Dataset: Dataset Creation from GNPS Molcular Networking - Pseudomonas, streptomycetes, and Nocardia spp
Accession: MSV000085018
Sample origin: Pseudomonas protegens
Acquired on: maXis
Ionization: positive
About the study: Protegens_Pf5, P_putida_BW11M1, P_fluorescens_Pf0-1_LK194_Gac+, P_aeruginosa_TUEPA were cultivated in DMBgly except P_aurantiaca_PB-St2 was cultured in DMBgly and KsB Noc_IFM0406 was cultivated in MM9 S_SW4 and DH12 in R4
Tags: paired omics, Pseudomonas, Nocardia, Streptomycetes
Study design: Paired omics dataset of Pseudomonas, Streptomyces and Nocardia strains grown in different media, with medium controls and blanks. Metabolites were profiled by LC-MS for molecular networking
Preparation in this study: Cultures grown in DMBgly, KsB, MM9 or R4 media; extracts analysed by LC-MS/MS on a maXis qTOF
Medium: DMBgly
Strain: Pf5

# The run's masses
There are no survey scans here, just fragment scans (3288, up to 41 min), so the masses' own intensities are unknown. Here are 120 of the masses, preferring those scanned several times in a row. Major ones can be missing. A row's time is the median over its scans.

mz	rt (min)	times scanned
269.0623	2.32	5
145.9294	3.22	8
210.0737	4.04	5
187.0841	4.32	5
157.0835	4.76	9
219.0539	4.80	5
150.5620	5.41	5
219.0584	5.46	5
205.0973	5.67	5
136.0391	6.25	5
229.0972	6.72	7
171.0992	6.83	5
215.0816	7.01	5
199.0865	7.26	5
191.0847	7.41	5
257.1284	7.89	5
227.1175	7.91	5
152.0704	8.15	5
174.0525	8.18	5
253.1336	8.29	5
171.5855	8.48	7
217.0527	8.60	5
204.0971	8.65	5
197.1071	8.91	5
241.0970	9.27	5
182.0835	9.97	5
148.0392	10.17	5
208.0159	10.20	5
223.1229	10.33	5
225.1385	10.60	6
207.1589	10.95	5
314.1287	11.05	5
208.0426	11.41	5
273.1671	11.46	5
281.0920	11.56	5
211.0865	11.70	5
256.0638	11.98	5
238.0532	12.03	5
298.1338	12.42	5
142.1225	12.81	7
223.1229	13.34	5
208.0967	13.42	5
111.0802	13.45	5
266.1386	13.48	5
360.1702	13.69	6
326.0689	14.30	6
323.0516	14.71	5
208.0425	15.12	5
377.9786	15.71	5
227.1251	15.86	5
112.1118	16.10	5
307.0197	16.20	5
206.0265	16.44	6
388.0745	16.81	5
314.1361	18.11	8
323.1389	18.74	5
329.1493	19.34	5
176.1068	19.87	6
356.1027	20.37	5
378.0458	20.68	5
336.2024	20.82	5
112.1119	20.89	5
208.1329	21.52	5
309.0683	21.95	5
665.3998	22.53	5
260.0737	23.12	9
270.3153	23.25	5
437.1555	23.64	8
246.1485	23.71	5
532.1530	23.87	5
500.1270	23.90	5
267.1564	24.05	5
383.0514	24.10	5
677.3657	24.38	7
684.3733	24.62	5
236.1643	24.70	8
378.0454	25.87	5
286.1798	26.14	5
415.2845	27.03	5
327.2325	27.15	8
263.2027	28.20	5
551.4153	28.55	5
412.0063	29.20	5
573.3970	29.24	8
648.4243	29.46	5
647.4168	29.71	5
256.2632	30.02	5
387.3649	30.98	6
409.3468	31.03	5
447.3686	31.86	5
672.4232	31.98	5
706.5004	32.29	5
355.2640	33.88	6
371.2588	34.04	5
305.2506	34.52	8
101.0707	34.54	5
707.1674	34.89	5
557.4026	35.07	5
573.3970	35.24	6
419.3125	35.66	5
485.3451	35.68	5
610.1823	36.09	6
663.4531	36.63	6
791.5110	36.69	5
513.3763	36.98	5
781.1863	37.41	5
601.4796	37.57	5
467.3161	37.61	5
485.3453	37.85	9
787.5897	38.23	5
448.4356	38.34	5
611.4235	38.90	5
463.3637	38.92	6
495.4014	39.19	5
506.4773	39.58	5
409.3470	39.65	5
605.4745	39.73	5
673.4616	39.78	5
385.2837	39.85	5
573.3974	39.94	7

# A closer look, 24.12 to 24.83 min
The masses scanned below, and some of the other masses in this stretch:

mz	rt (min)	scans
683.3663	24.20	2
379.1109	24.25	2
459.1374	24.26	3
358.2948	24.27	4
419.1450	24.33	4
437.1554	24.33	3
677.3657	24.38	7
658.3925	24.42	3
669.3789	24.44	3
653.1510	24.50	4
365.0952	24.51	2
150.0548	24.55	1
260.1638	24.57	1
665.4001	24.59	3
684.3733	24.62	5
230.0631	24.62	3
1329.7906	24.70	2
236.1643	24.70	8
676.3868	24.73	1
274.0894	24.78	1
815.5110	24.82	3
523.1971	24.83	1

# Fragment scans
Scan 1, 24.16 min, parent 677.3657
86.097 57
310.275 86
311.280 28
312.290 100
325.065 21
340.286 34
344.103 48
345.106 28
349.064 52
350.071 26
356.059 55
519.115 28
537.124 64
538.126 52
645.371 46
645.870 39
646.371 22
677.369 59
Small ions: 86.097 C5H12N+. Commonly read as 86.097 (leucine or isoleucine immonium), though other structures fit.

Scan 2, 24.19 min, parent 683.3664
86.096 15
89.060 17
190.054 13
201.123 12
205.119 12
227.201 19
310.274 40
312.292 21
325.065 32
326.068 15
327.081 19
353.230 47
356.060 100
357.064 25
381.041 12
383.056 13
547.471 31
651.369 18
Small ions: 89.060 C4H9O2+, 86.096 C5H12N+. Commonly read as 89.060 (polyethylene glycol unit), 86.096 (leucine or isoleucine immonium), though other structures fit.

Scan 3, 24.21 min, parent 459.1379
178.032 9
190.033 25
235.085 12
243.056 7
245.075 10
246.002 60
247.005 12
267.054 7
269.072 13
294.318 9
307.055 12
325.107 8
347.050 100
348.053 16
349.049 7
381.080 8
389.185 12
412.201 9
Unassigned.

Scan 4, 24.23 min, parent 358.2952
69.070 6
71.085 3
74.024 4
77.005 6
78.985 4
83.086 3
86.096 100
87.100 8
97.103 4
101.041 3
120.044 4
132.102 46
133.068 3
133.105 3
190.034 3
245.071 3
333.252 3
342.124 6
Best ion formula, uncertain: C20H40NO4+. This spectrum alone may not be enough to confirm it.
Peak formulas, by exact mass: 69.070: C5H9+ | 86.096: C5H12N+ | 132.102: C6H14NO2+

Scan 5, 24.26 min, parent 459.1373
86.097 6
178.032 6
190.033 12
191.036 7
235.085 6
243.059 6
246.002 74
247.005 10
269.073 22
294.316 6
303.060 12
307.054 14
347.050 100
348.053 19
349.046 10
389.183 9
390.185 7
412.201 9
Likely formula C21H28N2O4S2 ([M+Na]+, ion C21H28N2NaO4S2+). This ion alone may not settle the call.
Peak formulas, by exact mass: 86.097: C5H12N+ | 178.032: C9H8NOS+ | 235.085: C13H12N2NaO+ | 243.059: C13H11N2OS+ | 269.073: C13H14N2NaOS+ | 303.060: C13H16N2NaOS2+ | 307.054: C12H16N2NaO2S2+ | 347.050: C14H16N2NaO3S2+

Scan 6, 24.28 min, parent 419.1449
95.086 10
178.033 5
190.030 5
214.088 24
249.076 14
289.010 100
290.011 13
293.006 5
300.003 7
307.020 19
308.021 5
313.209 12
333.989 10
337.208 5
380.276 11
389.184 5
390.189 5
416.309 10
The ion is C21H27N2O3S2+. This ion alone may not settle the call.
Peak formulas, by exact mass: 95.086: C7H11+ | 249.076: C14H17S2+ | 289.010: C13H9N2O2S2+ | 293.006: C12H9N2O3S2+ | 307.020: C13H11N2O3S2+

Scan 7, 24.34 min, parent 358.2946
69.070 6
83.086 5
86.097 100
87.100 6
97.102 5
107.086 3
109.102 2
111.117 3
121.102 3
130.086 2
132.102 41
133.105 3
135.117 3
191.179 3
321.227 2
The ion is C20H40NO4+.
Peak formulas, by exact mass: 69.070: C5H9+ | 83.086: C6H11+ | 86.097: C5H12N+ | 97.102: C7H13+ | 132.102: C6H14NO2+

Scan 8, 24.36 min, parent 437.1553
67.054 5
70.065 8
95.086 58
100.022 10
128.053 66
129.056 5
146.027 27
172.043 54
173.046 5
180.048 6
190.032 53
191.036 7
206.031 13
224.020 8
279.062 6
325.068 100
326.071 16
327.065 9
Comes out with scan 5, and together they fit one molecule, C21H28N2O4S2, as [M+Na]+ there and [M+H]+ here. That would make the ion C21H29N2O4S2+.
Peak formulas, by exact mass: 67.054: C5H7+ | 70.065: C4H8N+ | 95.086: C7H11+ | 100.022: C4H6NS+ | 128.053: C6H10NS+ | 146.027: C5H8NO2S+ | 172.043: C7H10NO2S+ | 180.048: C9H10NOS+ | 190.032: C10H8NOS+ | 206.031: C7H12NO2S2+ | 224.020: C10H10NOS2+ | 279.062: C13H15N2OS2+ | 325.068: C14H17N2O3S2+

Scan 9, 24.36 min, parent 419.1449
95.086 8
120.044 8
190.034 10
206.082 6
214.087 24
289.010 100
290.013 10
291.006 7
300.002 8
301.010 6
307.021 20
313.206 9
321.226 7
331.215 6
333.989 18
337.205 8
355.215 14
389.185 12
The ion is C21H27N2O3S2+. This ion alone may not settle the call.
Peak formulas, by exact mass: 95.086: C7H11+ | 120.044: C7H6NO+ | 206.082: C11H12NO3+ | 214.087: C13H12NO2+ | 289.010: C13H9N2O2S2+ | 307.021: C13H11N2O3S2+

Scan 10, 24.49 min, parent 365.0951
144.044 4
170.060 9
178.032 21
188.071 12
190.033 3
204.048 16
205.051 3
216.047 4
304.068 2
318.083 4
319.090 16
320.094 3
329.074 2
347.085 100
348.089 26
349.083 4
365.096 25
Likely formula C20H16N2O3S ([M+H]+, ion C20H17N2O3S+).
Peak formulas, by exact mass: 144.044: C9H6NO+ | 170.060: C11H8NO+ | 178.032: C9H8NOS+ | 188.071: C11H10NO2+ | 204.048: C11H10NOS+ | 319.090: C19H15N2OS+ (loss of CH2O2) | 347.085: C20H15N2O2S+ (loss of H2O) | 365.096: C20H17N2O3S+ (precursor)

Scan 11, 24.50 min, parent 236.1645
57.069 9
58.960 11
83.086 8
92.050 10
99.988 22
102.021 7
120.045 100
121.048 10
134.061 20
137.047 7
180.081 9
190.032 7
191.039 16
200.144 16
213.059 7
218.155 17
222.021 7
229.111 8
The ion is C14H22NO2+.
Peak formulas, by exact mass: 57.069: C4H9+ | 83.086: C6H11+ | 92.050: C6H6N+ | 120.045: C7H6NO+ | 134.061: C8H8NO+ | 200.144: C14H18N+ (loss of 2 H2O) | 218.155: C14H20NO+ (loss of H2O)

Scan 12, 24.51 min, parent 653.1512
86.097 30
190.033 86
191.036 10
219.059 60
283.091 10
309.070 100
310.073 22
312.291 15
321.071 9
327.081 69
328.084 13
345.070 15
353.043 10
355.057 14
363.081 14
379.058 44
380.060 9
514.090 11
Best ion formula, uncertain: C34H29N4O6S2+.
Peak formulas, by exact mass: 86.097: C5H12N+ | 190.033: C10H8NOS+ | 219.059: C11H11N2OS+ | 514.090: C27H20N3O4S2+

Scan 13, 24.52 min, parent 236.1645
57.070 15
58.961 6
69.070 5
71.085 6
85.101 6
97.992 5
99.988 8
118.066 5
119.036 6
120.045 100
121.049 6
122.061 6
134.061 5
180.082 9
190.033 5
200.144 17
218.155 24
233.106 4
Likely formula C14H21NO2 ([M+H]+, ion C14H22NO2+). Likely class: Benzene and substituted derivatives.
Peak formulas, by exact mass: 57.070: C4H9+ | 69.070: C5H9+ | 71.085: C5H11+ | 85.101: C6H13+ | 118.066: C8H8N+ | 120.045: C7H6NO+ | 122.061: C7H8NO+ | 134.061: C8H8NO+ | 200.144: C14H18N+ (loss of 2 H2O) | 218.155: C14H20NO+ (loss of H2O)

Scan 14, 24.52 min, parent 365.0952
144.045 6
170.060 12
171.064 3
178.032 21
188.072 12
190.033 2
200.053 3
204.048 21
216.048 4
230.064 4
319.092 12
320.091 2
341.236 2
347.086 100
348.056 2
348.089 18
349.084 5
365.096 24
Likely formula C20H16N2O3S ([M+H]+, ion C20H17N2O3S+).
Peak formulas, by exact mass: 144.045: C9H6NO+ | 170.060: C11H8NO+ | 178.032: C9H8NOS+ | 188.072: C11H10NO2+ | 204.048: C11H10NOS+ | 230.064: C13H12NOS+ | 319.092: C19H15N2OS+ (loss of CH2O2) | 347.086: C20H15N2O2S+ (loss of H2O) | 365.096: C20H17N2O3S+ (precursor)

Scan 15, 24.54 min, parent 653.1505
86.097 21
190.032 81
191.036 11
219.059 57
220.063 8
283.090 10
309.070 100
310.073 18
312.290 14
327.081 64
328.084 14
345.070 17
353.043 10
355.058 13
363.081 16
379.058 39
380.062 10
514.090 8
Best ion formula, uncertain: C34H29N4O6S2+.
Peak formulas, by exact mass: 86.097: C5H12N+ | 190.032: C10H8NOS+ | 219.059: C11H11N2OS+ | 514.090: C27H20N3O4S2+

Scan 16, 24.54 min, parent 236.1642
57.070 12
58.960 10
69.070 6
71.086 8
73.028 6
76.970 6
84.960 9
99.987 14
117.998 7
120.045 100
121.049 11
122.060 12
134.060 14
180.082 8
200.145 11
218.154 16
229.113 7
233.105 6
Likely formula C14H21NO2 ([M+H]+, ion C14H22NO2+).
Peak formulas, by exact mass: 57.070: C4H9+ | 69.070: C5H9+ | 71.086: C5H11+ | 73.028: C3H5O2+ | 120.045: C7H6NO+ | 122.060: C7H8NO+ | 134.060: C8H8NO+ | 200.145: C14H18N+ (loss of 2 H2O) | 218.154: C14H20NO+ (loss of H2O)

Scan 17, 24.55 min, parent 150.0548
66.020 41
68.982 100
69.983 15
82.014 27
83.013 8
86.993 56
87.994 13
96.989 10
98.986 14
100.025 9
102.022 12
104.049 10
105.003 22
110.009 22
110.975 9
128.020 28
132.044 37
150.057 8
Likely formula C8H7NO2 ([M+H]+, ion C8H8NO2+). Much of the strong signal is not assigned to this ion.

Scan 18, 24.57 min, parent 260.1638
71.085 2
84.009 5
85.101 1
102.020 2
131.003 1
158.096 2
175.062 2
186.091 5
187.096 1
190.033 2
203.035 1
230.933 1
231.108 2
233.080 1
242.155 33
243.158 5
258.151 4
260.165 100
The ion is C16H22NO2+.
Peak formulas, by exact mass: 71.085: C5H11+ | 84.009: C3H2NO2+ | 158.096: C11H12N+ | 186.091: C12H12NO+ (loss of C4H10O) | 242.155: C16H20NO+ (loss of H2O) | 260.165: C16H22NO2+ (precursor)

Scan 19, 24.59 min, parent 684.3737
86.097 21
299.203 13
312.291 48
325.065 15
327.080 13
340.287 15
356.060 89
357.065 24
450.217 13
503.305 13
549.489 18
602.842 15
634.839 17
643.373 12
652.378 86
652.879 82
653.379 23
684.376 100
Small ions: 86.097 C5H12N+. Commonly read as 86.097 (leucine or isoleucine immonium), though other structures fit.

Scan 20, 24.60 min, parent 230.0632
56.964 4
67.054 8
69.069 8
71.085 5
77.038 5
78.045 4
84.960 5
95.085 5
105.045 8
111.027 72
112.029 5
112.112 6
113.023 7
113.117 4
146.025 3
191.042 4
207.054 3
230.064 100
Small ions: 105.045 C6H5N2+. Candidate ion formulas, none certain: C13H12NOS+, score 0.29.

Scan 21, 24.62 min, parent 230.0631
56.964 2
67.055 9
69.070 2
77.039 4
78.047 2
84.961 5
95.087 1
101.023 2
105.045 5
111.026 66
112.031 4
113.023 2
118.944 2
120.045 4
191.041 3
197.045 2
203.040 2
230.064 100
Candidate ion formulas, none certain: C13H12NOS+, score 0.93. If right, neutral C13H11NOS, [M+H]+. Assuming C13H12NOS+: peaks explained: 120.045 C7H6NO+, 111.026 C6H7S+, 77.039 C6H5+, 67.055 C5H7+.

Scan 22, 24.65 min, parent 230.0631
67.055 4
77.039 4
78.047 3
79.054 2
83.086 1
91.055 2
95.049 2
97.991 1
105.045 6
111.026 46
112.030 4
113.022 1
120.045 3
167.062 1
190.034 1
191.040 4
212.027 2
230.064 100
Candidate ion formulas, none certain: C13H12NOS+, score 0.94. If right, neutral C13H11NOS, [M+H]+. Assuming C13H12NOS+: assigned product ions: 120.045 C7H6NO+, 111.026 C6H7S+, 91.055 C7H7+, 79.054 C6H7+, 77.039 C6H5+, 67.055 C5H7+.

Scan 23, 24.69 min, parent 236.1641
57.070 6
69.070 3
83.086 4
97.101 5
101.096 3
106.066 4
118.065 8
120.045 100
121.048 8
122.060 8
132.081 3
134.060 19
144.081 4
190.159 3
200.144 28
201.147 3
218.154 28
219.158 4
Likely formula C14H21NO2 ([M+H]+, ion C14H22NO2+). Likely class: Benzene and substituted derivatives.
Peak formulas, by exact mass: 57.070: C4H9+ | 83.086: C6H11+ | 97.101: C7H13+ | 118.065: C8H8N+ | 120.045: C7H6NO+ | 122.060: C7H8NO+ | 134.060: C8H8NO+ | 200.144: C14H18N+ (loss of 2 H2O) | 218.154: C14H20NO+ (loss of H2O)

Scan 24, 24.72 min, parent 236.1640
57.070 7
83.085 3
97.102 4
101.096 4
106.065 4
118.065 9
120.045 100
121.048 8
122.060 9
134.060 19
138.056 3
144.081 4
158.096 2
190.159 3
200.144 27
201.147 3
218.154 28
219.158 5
Likely formula C14H21NO2 ([M+H]+, ion C14H22NO2+). Likely class: Benzene and substituted derivatives.
Peak formulas, by exact mass: 57.070: C4H9+ | 97.102: C7H13+ | 101.096: C6H13O+ | 118.065: C8H8N+ | 120.045: C7H6NO+ | 122.060: C7H8NO+ | 134.060: C8H8NO+ | 200.144: C14H18N+ (loss of 2 H2O) | 218.154: C14H20NO+ (loss of H2O)

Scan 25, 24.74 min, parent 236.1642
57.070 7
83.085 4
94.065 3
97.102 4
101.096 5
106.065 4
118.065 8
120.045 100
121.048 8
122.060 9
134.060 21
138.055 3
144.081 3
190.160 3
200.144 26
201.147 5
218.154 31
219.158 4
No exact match. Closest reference: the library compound, CCCCCCCNc1c(O)cccc1C(=O)O ([M+H]+ 252.1594), shifted by -15.9949 (-O). Formula C14H21NO2, [M+H]+. The link is tentative.
Peak formulas, by exact mass: 57.070: C4H9+ | 106.065: C7H8N+ | 118.065: C8H8N+ | 120.045: C7H6NO+ | 122.060: C7H8NO+ | 134.060: C8H8NO+ | 138.055: C7H8NO2+ (loss of C7H14) | 190.160: C13H20N+ (loss of CH2O2) | 200.144: C14H18N+ (loss of 2 H2O) | 218.154: C14H20NO+ (loss of H2O)

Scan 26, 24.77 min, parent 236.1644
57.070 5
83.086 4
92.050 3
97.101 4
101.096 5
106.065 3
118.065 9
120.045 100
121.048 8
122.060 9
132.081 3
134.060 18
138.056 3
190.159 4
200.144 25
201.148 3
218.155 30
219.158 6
Likely formula C14H21NO2 ([M+H]+, ion C14H22NO2+). Likely class: Benzene and substituted derivatives.
Peak formulas, by exact mass: 57.070: C4H9+ | 101.096: C6H13O+ | 118.065: C8H8N+ | 120.045: C7H6NO+ | 122.060: C7H8NO+ | 134.060: C8H8NO+ | 200.144: C14H18N+ (loss of 2 H2O) | 218.155: C14H20NO+ (loss of H2O)

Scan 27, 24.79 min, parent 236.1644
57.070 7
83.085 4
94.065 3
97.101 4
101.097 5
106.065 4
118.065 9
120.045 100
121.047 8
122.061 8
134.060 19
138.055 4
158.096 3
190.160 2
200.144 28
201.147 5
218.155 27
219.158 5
Likely formula C14H21NO2 ([M+H]+, ion C14H22NO2+).
Peak formulas, by exact mass: 57.070: C4H9+ | 97.101: C7H13+ | 101.097: C6H13O+ | 106.065: C7H8N+ | 118.065: C8H8N+ | 120.045: C7H6NO+ | 122.061: C7H8NO+ | 134.060: C8H8NO+ | 200.144: C14H18N+ (loss of 2 H2O) | 218.155: C14H20NO+ (loss of H2O)

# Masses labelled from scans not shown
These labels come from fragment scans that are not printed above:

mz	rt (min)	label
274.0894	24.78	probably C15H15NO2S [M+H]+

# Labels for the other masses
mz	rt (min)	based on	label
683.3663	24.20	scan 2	unassigned
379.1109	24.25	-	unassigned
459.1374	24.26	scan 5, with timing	probably [M+Na]+ of the molecule that gives 437.1554 (C21H28N2O4S2)
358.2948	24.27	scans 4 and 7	tentatively C20H40NO4+
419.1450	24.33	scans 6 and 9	probably C21H27N2O3S2+
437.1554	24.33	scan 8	probably C21H28N2O4S2 [M+H]+
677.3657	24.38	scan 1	unassigned
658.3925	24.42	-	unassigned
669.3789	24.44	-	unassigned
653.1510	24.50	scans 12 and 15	tentatively C34H29N4O6S2+
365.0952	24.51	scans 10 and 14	probably C20H16N2O3S [M+H]+
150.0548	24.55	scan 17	probably C8H7NO2 [M+H]+ (the spectrum may be mixed)
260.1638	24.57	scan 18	C16H22NO2+
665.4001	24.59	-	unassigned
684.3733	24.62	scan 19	unassigned
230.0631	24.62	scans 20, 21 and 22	unassigned
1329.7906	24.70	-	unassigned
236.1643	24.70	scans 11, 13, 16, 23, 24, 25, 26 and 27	probably C14H21NO2 [M+H]+
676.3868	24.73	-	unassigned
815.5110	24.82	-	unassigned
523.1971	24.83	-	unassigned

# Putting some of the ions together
- At 24.33 min, 2 masses probably come from one molecule, C21H28N2O4S2: 437.1554 [M+H]+ and 459.1374 [M+Na]+.